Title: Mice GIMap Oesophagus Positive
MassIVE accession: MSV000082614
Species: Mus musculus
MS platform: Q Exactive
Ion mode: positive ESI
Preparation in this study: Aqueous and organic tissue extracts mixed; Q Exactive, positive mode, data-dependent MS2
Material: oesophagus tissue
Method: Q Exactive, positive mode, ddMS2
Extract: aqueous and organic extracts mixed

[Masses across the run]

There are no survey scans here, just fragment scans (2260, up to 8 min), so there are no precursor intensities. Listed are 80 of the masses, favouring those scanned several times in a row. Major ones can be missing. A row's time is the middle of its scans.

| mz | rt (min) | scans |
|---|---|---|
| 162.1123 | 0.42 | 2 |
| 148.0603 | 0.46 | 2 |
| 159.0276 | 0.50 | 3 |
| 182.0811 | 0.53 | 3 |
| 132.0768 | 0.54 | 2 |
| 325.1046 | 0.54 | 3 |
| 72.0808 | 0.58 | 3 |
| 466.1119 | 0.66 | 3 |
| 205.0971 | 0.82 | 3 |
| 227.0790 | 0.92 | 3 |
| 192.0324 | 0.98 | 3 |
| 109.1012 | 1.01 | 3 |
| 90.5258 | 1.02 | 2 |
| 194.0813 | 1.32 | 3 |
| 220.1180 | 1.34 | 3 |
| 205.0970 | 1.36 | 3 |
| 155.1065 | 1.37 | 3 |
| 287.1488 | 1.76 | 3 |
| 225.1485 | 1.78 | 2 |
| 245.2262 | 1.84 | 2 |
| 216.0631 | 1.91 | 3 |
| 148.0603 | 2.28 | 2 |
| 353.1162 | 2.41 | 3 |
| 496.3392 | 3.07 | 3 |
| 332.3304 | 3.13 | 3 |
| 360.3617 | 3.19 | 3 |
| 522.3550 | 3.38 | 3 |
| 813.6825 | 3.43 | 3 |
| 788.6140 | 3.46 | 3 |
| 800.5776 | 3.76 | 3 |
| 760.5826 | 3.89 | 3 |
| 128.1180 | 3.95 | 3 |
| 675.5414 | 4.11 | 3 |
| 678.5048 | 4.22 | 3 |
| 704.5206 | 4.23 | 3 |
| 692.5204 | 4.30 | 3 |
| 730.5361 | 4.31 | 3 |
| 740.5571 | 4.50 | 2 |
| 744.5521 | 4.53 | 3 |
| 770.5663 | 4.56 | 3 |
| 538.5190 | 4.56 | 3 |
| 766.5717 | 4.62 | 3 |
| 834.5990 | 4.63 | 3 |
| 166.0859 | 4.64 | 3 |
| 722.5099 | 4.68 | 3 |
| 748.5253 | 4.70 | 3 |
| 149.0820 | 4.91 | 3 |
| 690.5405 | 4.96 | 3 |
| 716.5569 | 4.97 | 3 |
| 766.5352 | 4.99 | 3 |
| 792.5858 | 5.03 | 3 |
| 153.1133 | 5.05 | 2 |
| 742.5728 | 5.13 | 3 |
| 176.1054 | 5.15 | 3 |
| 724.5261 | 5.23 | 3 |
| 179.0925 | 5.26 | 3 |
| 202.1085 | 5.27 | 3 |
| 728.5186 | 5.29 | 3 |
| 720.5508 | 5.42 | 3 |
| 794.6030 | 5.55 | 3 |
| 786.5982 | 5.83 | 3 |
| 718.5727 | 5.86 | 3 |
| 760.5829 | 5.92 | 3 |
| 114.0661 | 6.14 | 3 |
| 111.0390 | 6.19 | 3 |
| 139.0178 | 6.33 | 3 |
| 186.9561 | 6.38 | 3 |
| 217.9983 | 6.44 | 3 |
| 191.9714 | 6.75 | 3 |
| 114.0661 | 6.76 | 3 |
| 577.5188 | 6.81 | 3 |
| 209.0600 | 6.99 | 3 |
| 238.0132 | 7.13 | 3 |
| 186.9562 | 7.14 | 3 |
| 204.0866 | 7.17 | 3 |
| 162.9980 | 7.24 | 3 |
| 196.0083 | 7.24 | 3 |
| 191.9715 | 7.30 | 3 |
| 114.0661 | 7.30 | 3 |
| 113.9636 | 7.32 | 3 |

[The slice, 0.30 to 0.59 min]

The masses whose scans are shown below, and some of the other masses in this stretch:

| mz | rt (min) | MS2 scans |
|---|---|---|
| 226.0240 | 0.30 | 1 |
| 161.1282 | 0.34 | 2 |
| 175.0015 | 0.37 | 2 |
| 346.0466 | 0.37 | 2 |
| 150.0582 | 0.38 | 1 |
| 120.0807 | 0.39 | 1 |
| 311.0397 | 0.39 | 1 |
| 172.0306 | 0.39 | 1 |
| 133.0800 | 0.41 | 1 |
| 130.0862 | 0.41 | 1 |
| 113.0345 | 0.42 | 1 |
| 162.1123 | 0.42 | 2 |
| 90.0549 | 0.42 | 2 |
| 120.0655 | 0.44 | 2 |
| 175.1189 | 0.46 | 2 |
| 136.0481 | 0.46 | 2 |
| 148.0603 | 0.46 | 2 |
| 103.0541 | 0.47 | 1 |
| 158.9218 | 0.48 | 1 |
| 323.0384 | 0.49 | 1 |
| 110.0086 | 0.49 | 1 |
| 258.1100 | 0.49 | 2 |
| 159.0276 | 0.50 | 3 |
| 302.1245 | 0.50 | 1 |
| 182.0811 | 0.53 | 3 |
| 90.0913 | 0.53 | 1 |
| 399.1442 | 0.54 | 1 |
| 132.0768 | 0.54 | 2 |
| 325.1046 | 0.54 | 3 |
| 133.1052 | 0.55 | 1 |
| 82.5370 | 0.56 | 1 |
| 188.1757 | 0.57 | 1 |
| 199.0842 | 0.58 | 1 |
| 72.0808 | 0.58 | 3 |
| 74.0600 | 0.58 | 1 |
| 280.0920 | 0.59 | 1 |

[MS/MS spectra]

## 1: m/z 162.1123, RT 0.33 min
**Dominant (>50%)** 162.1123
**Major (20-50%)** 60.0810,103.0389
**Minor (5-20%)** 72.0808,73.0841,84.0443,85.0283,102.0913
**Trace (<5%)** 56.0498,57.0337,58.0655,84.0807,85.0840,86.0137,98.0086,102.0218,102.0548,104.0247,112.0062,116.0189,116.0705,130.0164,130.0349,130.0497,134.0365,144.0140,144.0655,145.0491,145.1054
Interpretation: Ion formula C7H16NO3+; adduct and structure open. Likely class: Organonitrogen compounds.
Annotated peaks:
56.0498 = C3H6N+
57.0337 = C3H5O+
60.0810 = C3H10N+
72.0808 = C4H10N+ (loss of C3H6O3)
84.0443 = C4H6NO+
84.0807 = C5H10N+ (loss of C2H6O3)
85.0283 = C4H5O2+
102.0913 = C5H12NO+ (loss of C2H4O2)
103.0389 = C4H7O3+ (loss of C3H9N)
116.0705 = C5H10NO2+ (loss of C2H6O)
162.1123 = precursor

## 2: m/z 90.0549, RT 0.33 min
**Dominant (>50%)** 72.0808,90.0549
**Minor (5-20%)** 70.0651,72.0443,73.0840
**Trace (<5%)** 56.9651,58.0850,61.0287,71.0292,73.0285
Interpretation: Ion formula C3H8NO2+; adduct and structure open.

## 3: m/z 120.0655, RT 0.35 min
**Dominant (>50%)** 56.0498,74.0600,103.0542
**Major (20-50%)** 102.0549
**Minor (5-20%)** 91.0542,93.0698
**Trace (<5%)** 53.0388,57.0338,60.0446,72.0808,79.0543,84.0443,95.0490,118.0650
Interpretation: Tentatively threonine, CC(O)C(N)C(=O)O (C4H9NO3, [M+H]+).
Annotated peaks:
56.0498 = C3H6N+ (loss of CH2O2 + H2O)
60.0446 = C2H6NO+ (loss of C2H4O2)
74.0600 = C3H8NO+ (loss of CH2O2)
102.0549 = C4H8NO2+ (loss of H2O)
Chance of each structure for C4H9NO3 [M+H]+:
threonine, CC(O)C(N)C(=O)O, p=59%
O=C(O)CNCCO, p=7%
not listed, p=34%

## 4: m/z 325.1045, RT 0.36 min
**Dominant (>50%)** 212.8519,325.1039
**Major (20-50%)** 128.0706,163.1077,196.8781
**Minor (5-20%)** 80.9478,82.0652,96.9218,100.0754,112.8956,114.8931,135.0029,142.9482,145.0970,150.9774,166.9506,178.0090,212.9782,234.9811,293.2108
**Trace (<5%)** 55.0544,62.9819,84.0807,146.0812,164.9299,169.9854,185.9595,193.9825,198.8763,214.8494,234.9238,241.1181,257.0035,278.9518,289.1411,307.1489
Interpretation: Fragments with one fitting formula: 163.1077 C6H15N2O3+, 145.0970 C6H13N2O2+, 128.0706 C6H10NO2+, 100.0754 C5H10NO+, 84.0807 C5H10N+, 82.0652 C5H8N+.

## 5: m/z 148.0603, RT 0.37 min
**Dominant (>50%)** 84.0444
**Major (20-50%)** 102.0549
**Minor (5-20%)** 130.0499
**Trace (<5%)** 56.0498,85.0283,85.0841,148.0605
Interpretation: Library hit: glutamic acid; C5H9NO4; [M+H]+; NC(CCC(=O)O)C(=O)O. Belongs to Organic acids and derivatives > Carboxylic acids and derivatives.
Annotated peaks:
56.0498 = C3H6N+ (loss of C2H4O4)
84.0444 = C4H6NO+ (loss of CH2O2 + H2O)
85.0283 = C4H5O2+ (loss of CH5NO2)
102.0549 = C4H8NO2+ (loss of CH2O2)
130.0499 = C5H8NO3+ (loss of H2O)
148.0605 = precursor

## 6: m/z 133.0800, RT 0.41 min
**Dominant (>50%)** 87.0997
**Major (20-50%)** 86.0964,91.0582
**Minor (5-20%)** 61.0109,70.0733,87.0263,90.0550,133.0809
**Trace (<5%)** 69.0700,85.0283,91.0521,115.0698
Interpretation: Ion formula C4H10N3O2+; adduct and structure open. The selected precursor is its M+1 isotope peak.

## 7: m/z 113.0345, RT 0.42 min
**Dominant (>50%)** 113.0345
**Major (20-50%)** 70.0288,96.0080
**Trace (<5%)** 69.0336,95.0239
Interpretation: [M+H]+ of C4H4N2O2, probably Uracil, O=c1cc[nH]c(=O)[nH]1. Likely class: Diazines.
Annotated peaks:
70.0288 = C3H4NO+ (loss of HNCO)
95.0239 = C4H3N2O+ (loss of H2O)
96.0080 = C4H2NO2+ (loss of NH3)
113.0345 = precursor
Chance of each structure for C4H4N2O2 [M+H]+:
Uracil, O=c1cc[nH]c(=O)[nH]1, p=80%
not listed, p=20%

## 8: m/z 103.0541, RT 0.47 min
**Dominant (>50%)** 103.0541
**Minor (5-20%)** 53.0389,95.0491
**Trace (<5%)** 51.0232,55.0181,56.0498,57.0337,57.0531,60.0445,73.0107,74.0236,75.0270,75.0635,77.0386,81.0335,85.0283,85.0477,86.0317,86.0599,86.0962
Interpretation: Ion formula C8H7+; adduct and structure open. This scan alone may not settle the call.

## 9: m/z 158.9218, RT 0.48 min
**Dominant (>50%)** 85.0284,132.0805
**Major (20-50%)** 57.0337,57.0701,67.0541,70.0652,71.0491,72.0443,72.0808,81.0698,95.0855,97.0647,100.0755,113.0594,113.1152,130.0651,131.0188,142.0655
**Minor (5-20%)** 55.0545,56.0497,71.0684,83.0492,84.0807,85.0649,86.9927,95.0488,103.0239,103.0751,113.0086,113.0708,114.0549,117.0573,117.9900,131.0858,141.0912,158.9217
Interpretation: No annotation.

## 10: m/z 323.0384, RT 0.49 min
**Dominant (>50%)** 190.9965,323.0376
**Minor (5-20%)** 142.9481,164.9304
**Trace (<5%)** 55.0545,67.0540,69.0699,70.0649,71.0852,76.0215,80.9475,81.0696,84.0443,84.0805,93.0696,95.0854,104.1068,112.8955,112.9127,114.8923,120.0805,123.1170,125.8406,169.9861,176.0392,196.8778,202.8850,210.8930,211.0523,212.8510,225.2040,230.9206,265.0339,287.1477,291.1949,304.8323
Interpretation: Mass differences fit C5H8O4 to 190.9965. Ranked ion formulas (unconfirmed): C8H12N4O8P+ 0.10.

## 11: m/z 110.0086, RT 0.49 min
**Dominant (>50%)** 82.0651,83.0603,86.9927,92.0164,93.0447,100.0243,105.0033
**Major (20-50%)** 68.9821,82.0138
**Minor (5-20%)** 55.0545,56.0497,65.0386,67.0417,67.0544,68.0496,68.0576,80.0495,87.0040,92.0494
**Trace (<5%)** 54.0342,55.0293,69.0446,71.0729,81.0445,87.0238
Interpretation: Reads as magnesium adduct ion (MgC3H4NO2+).

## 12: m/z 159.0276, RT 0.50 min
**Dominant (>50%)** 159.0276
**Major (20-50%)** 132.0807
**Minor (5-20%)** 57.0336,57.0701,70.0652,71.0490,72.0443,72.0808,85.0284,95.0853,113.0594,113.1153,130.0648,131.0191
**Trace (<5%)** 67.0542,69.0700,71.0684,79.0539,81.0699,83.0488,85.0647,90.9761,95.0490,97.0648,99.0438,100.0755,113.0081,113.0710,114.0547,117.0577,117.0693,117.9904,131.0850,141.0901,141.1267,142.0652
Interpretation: Mass differences fit C2H2O3 to 85.0284. Fragments with one fitting formula: 99.0438 C5H7O2+, 85.0284 C4H5O2+, 83.0488 C5H7O+, 71.0490 C4H7O+, 57.0336 C3H5O+.

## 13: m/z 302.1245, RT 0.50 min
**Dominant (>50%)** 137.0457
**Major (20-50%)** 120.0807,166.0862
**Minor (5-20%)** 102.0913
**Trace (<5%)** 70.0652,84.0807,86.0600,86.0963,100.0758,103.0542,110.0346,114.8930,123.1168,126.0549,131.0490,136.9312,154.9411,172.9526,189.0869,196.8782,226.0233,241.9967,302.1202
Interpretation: Ranked ion formulas (unconfirmed): C14H16N5O3+ 0.51. Top candidate: [M+H]+ of C14H15N5O3. Assuming C14H16N5O3+: peaks explained: 166.0862 C9H12NO2+, 137.0457 C5H5N4O+, 120.0807 C8H10N+, 70.0652 C4H8N+.

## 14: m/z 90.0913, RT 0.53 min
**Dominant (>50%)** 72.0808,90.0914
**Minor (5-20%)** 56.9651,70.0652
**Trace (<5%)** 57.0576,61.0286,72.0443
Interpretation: [M+H]+ of C4H11NO, probably Dimethylethanolamine, CN(C)CCO. Likely class: Organonitrogen compounds.
Annotated peaks:
72.0808 = C4H10N+ (loss of H2O)
90.0914 = precursor
Chance of each structure for C4H11NO [M+H]+:
Dimethylethanolamine, CN(C)CCO, p=77%
not listed, p=23%

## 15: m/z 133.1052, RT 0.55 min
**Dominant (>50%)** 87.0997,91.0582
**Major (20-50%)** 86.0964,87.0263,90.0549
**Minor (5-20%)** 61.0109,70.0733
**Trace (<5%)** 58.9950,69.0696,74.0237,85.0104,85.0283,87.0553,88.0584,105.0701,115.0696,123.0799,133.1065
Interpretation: Ion formula C6H14NO2+; adduct and structure open. The selected precursor is its M+1 isotope peak.

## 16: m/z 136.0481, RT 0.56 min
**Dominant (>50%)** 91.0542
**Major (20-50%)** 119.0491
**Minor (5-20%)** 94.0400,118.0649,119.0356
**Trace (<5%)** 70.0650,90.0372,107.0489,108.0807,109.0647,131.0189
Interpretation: Ion formula C4H7N3NaO+; adduct and structure open. Another ion of the same compound would help confirm this.

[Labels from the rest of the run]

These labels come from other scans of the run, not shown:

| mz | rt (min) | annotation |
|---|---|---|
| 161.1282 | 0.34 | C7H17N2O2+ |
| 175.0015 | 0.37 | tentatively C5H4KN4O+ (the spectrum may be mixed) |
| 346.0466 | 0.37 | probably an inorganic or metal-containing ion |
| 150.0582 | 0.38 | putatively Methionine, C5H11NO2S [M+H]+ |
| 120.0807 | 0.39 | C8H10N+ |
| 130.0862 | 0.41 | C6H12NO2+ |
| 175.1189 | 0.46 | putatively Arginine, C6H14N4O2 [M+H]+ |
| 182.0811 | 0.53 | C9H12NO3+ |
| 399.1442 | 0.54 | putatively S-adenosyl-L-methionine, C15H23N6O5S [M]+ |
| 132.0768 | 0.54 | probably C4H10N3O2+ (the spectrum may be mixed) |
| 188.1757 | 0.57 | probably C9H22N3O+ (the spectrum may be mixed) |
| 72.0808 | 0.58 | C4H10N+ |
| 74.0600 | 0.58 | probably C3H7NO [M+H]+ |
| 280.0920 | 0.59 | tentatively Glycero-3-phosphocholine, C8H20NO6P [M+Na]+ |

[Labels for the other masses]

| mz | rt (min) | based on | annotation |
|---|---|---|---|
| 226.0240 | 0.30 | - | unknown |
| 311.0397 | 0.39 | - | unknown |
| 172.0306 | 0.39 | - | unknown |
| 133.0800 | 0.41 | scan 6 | perhaps an isotope peak of C4H10N3O2+ |
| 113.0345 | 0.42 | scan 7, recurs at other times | likely Uracil, C4H4N2O2 [M+H]+ (perhaps background, or a peak's tail) |
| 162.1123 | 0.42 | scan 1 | C7H16NO3+ |
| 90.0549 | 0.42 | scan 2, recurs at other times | probably C3H8NO2+ (perhaps background, or a peak's tail) |
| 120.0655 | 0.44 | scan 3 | tentatively threonine, C4H9NO3 [M+H]+ |
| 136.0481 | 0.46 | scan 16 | probably C4H7N3NaO+ |
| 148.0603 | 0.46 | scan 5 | putatively glutamic acid, C5H9NO4 [M+H]+ |
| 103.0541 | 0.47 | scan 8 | probably C8H7+ |
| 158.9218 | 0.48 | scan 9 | unknown |
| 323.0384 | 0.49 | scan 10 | unknown |
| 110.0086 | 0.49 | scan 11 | probably a magnesium adduct ion |
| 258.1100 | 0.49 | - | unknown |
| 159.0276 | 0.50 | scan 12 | unknown |
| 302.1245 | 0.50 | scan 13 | unknown |
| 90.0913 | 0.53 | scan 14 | likely Dimethylethanolamine, C4H11NO [M+H]+ |
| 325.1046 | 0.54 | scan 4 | unknown |
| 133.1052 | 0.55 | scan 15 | perhaps an isotope peak of C6H14NO2+ |
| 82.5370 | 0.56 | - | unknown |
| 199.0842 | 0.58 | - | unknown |